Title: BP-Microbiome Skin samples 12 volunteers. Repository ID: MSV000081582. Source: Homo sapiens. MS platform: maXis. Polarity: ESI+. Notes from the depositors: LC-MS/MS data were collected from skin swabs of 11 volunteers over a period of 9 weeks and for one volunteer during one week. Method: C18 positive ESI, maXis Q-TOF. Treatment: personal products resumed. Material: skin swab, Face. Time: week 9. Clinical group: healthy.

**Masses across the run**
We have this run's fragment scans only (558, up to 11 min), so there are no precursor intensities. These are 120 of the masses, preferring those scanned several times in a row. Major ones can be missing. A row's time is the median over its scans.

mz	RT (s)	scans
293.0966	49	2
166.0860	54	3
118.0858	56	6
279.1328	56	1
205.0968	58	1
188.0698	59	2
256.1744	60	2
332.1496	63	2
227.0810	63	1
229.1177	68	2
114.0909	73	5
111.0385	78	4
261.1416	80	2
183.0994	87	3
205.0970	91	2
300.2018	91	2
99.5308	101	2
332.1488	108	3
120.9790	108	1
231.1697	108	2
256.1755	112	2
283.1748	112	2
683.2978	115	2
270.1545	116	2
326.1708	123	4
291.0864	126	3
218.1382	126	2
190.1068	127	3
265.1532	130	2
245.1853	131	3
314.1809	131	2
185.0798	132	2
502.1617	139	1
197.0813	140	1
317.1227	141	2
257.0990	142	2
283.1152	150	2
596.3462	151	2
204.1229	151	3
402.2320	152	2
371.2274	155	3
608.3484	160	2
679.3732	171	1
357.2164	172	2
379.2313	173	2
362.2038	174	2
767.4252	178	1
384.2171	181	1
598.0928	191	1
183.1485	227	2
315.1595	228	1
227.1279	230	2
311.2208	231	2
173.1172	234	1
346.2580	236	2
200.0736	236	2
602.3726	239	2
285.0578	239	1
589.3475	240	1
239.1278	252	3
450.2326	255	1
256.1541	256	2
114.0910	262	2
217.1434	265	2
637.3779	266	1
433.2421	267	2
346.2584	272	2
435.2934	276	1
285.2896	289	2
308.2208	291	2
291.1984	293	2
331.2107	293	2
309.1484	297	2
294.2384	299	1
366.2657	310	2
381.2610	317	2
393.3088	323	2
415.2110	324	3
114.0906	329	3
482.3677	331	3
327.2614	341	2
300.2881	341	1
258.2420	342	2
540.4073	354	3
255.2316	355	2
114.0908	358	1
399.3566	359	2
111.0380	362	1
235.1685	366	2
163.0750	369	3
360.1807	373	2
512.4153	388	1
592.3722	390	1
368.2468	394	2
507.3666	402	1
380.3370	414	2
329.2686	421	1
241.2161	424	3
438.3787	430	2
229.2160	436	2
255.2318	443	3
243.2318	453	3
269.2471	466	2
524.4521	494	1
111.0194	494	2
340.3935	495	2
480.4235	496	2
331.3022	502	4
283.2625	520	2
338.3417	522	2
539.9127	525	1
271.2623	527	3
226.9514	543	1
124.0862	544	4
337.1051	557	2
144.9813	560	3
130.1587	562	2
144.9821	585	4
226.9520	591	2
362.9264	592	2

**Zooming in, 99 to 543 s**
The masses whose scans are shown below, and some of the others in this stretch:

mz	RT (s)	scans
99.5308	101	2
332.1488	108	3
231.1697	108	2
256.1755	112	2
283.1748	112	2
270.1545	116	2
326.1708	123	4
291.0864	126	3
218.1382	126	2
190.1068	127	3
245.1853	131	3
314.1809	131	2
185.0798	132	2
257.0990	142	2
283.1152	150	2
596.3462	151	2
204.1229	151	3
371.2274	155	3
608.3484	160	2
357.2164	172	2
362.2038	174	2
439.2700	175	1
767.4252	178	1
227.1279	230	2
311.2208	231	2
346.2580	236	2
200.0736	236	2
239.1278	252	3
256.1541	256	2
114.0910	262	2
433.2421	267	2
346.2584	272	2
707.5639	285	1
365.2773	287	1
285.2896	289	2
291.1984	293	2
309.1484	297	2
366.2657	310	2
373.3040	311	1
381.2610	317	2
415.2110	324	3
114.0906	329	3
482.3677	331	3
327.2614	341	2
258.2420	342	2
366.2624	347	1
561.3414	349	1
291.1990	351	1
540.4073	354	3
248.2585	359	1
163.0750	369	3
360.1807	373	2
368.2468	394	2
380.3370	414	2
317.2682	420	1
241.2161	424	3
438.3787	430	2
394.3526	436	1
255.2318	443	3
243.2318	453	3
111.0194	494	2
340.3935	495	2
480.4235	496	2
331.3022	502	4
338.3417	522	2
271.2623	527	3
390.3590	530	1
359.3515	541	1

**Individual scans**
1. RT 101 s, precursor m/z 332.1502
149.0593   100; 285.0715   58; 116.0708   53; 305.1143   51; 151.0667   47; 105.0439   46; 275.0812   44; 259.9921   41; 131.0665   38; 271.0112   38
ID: Ion formula probably C18H22NO5+. A better scan would help confirm this. Much of the strong signal is not assigned to this ion.

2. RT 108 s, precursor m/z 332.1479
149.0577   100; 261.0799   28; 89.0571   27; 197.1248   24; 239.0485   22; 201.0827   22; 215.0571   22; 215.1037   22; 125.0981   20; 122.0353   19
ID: The ion is C18H22NO5+. A better scan would help confirm this. Much of the strong signal is not assigned to this ion.

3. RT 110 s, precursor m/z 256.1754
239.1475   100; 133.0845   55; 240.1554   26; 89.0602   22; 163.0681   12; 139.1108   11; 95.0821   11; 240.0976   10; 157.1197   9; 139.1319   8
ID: [M+NH4]+ of C10H22O6, probably pentaethylene glycol, OCCOCCOCCOCCOCCO. (p = 0.84).
Chance of each structure for C10H22O6 [M+NH4]+: 84% pentaethylene glycol, OCCOCCOCCOCCOCCO; 16% other
Annotated peaks: 89.0602 C4H9O2+ (*CCOCCO); 133.0845 C6H13O3+ (*CCOCCOCCO); 139.1108 C9H15O+; 239.1475 C10H23O6+

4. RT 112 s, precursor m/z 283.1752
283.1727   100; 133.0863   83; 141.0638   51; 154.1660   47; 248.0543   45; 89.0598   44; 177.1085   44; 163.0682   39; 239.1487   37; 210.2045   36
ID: Likely formula C12H26O7 ([M+H]+, ion C12H27O7+). Much of the strong signal is not assigned to this ion.

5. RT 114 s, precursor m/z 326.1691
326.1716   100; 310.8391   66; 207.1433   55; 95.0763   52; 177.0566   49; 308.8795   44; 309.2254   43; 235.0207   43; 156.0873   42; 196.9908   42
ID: Unknown.

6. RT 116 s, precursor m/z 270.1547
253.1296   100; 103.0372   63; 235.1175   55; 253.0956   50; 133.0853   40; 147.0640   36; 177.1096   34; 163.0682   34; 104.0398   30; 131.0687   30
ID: Neutral losses: H2O + NH3 to 235.1175.

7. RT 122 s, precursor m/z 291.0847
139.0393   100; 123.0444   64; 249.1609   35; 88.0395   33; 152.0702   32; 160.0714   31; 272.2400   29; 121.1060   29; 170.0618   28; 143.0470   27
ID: Fragments with one fitting formula: 88.0395 C3H6NO2+.

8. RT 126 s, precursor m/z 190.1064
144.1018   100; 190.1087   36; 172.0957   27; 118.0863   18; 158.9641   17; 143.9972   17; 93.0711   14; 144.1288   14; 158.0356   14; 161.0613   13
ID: Ion formula probably C8H16NO4+. (p = 0.64).
Annotated peaks: 93.0711 C7H9+; 118.0863 C5H12NO2+; 144.1018 C7H14NO2+; 172.0957 C8H14NO3+; 190.1087 precursor

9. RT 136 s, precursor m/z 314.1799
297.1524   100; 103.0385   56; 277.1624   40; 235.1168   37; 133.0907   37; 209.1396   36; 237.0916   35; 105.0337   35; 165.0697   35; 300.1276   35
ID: Ion formula probably C12H28NO8+. This spectrum alone may not be enough to confirm it. Much of the strong signal is not assigned to this ion.

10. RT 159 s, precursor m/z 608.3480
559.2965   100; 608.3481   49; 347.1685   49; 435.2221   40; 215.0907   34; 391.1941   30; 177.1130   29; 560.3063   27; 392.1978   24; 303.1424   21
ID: No annotation.

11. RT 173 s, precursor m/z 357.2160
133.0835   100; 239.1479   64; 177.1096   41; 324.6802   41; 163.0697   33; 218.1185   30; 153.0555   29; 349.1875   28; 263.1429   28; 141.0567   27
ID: No annotation.

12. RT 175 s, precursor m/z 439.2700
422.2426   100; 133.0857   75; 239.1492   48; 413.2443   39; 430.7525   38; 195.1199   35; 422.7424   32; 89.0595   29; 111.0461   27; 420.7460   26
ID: Neutral losses: NH3 to 422.2426. Fragments with one fitting formula: 89.0595 C4H9O2+.

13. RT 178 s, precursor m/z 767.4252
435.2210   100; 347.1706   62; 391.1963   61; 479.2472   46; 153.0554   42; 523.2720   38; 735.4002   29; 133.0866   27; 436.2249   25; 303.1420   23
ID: Neutral losses: CH4O to 735.4002.

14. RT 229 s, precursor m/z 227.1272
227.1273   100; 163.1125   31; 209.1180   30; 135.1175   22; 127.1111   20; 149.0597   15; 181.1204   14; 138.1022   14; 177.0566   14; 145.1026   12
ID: The ion is C12H19O4+. (p = 0.97).
Annotated peaks: 127.1111 C8H15O+; 135.1175 C10H15+; 149.0597 C9H9O2+; 163.1125 C11H15O+; 181.1204 C11H17O2+; 209.1180 C12H17O3+; 227.1273 precursor

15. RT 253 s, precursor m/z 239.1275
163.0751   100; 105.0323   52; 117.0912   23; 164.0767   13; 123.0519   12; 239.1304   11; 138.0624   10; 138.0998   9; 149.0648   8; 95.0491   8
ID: Likely formula C13H18O4 ([M+H]+, ion C13H19O4+). (p = 0.94).
Annotated peaks: 95.0491 C6H7O+; 105.0323 C7H5O+; 117.0912 C6H13O2+; 163.0751 C10H11O2+; 239.1304 precursor

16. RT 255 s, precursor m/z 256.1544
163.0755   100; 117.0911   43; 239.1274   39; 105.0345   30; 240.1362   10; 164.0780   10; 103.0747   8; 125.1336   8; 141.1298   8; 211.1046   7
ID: Appears at about the same time as scan 15, and together they fit one molecule, C13H18O4, as [M+H]+ there and [M+NH4]+ here. So this ion is probably C13H22NO4+.
Annotated peaks: 103.0747 C5H11O2+; 105.0345 C7H5O+; 117.0911 C6H13O2+; 125.1336 C9H17+; 163.0755 C10H11O2+; 239.1274 C13H19O4+

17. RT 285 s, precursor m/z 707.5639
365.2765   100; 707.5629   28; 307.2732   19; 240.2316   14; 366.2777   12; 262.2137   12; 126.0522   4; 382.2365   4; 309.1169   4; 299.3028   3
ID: The ion is C38H76N4NaO6+. (p = 0.98).
Annotated peaks: 240.2316 C15H30NO+; 707.5629 precursor

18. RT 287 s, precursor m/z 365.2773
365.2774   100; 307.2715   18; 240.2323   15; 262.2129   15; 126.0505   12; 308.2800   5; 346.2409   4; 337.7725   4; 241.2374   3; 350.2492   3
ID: Lauramidopropyl betaine, CCCCCCCCCCCC(=O)NCCC[N+](C)(C)CC(=O)[O-] or a close isomer (C19H38N2O3, [M+Na]+).

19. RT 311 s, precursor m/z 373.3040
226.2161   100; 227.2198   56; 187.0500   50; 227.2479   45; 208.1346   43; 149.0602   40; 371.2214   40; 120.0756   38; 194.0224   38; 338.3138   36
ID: Ion formula probably C20H41N2O4+. A better scan would help confirm this.

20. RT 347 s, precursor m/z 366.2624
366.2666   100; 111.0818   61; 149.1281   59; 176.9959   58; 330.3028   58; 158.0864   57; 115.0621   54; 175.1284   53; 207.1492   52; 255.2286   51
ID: Fragments with one fitting formula: 111.0818 C7H11O+.

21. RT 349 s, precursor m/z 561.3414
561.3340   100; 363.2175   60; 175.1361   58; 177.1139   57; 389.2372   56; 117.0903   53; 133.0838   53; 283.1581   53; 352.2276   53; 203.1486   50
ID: Ion formula probably C27H54KO9+. Another ion of the same compound would help confirm this. Much of the strong signal is not assigned to this ion.

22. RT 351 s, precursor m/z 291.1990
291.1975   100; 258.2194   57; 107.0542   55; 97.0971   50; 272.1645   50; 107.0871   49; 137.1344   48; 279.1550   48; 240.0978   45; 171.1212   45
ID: No annotation.

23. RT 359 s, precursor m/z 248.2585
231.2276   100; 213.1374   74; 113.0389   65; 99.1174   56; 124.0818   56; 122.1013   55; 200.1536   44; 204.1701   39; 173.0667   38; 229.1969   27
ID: Unassigned.

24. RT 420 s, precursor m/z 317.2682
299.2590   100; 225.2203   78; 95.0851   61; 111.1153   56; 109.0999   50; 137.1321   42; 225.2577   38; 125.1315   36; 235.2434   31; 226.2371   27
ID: Likely formula C18H36O4 ([M+H]+, ion C18H37O4+). (p = 0.99).
Annotated peaks: 95.0851 C7H11+; 109.0999 C8H13+; 111.1153 C8H15+; 125.1315 C9H17+; 137.1321 C10H17+; 225.2203 C15H29O+; 225.2577 C16H33+; 235.2434 C17H31+; 299.2590 C18H35O3+

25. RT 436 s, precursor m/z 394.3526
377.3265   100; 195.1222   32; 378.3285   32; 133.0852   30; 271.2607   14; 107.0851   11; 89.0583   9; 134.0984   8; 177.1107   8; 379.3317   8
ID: Likely formula C21H44O5 ([M+NH4]+, ion C21H48NO5+). (p = 0.93).
Chance of each structure for C21H44O5 [M+NH4]+: 24% 2-[2-[2-(2-tridecoxyethoxy)ethoxy]ethoxy]ethanol, CCCCCCCCCCCCCOCCOCCOCCOCCO; 10% 2-[2-[2-[2-(11-methyldodecoxy)ethoxy]ethoxy]ethoxy]ethanol, CC(C)CCCCCCCCCCOCCOCCOCCOCCO; 3% CCCCCCCCCC(C)CCOCCOCCOCCOCCO (in silico); 63% other
Annotated peaks: 107.0851 C8H11+; 195.1222 C8H19O5+; 377.3265 C21H45O5+

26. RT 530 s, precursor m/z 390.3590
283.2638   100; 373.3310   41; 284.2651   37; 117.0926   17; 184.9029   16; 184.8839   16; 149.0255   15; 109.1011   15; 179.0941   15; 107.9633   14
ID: Neutral losses: NH3 to 373.3310. Fragments with one fitting formula: 109.1011 C8H13+.

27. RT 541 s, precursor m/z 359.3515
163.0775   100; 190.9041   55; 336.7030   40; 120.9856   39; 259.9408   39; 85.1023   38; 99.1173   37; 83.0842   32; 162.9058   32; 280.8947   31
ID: Ion formula probably C22H47O3+. Another ion of the same compound would help confirm this. Much of the strong signal is not assigned to this ion.

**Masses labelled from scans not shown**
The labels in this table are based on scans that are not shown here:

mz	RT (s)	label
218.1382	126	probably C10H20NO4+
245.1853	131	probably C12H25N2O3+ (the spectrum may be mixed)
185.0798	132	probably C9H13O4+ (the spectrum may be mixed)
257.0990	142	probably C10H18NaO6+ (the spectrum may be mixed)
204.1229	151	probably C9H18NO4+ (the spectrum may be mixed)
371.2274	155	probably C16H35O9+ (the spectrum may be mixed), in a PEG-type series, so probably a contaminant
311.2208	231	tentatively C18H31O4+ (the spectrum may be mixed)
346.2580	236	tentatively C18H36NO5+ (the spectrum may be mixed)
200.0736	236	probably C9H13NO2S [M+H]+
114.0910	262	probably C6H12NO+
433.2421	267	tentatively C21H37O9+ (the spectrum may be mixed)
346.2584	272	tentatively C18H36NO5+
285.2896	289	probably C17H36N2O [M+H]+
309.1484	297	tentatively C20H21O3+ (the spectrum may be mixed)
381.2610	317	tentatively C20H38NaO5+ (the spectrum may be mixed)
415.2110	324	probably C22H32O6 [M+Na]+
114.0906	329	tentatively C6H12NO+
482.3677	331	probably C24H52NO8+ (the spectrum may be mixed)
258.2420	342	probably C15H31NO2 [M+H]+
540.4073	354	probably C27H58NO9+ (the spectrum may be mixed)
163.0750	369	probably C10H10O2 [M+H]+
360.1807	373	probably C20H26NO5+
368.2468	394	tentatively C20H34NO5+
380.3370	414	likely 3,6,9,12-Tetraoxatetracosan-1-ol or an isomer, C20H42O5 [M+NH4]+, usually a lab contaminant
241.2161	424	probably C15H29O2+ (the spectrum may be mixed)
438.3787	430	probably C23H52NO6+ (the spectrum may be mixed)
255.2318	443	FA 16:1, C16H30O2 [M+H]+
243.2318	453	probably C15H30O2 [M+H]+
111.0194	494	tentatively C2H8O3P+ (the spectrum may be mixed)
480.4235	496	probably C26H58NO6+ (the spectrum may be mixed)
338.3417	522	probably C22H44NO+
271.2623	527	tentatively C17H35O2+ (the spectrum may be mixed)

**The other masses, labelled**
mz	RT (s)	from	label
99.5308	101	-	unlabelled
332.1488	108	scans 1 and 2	tentatively C18H22NO5+ (the spectrum may be mixed)
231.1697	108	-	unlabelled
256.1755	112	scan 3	likely pentaethylene glycol, C10H22O6 [M+NH4]+, usually a lab contaminant
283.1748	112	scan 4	probably C12H26O7 [M+H]+ (the spectrum may be mixed)
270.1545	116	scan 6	unlabelled
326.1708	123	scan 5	unlabelled
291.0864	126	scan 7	unlabelled
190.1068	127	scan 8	tentatively C8H16NO4+
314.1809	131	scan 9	tentatively C12H28NO8+ (the spectrum may be mixed)
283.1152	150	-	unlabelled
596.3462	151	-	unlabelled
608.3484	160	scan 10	unlabelled
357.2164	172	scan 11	unlabelled
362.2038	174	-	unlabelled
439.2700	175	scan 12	unlabelled
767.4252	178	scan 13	unlabelled
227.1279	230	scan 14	C12H19O4+
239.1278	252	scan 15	probably C13H18O4 [M+H]+
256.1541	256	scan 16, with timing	probably [M+NH4]+ of the molecule that gives 239.1278 (C13H18O4)
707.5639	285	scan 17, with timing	probably [2M+Na]+ of the molecule that gives 365.2773 (likely Lauramidopropyl betaine or an isomer), usually a lab contaminant
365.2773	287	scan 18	likely Lauramidopropyl betaine or an isomer, C19H38N2O3 [M+Na]+, usually a lab contaminant
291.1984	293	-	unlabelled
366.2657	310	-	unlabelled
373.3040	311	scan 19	tentatively C20H41N2O4+
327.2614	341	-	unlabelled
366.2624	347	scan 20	unlabelled
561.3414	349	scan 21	tentatively C27H54KO9+ (the spectrum may be mixed)
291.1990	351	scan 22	unlabelled
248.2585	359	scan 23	unlabelled
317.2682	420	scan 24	probably C18H36O4 [M+H]+
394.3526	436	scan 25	probably C21H44O5 [M+NH4]+
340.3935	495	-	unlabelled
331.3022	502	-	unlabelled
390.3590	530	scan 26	unlabelled
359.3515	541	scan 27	tentatively C22H47O3+ (the spectrum may be mixed)

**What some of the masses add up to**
- At 252 s, 2 masses probably come from one molecule, C13H18O4: 239.1278 [M+H]+ and 256.1541 [M+NH4]+.
- At 287 s, 2 masses probably come from one molecule, likely Lauramidopropyl betaine or an isomer (C19H38N2O3), usually a lab contaminant: 365.2773 [M+Na]+ and 707.5639 [2M+Na]+.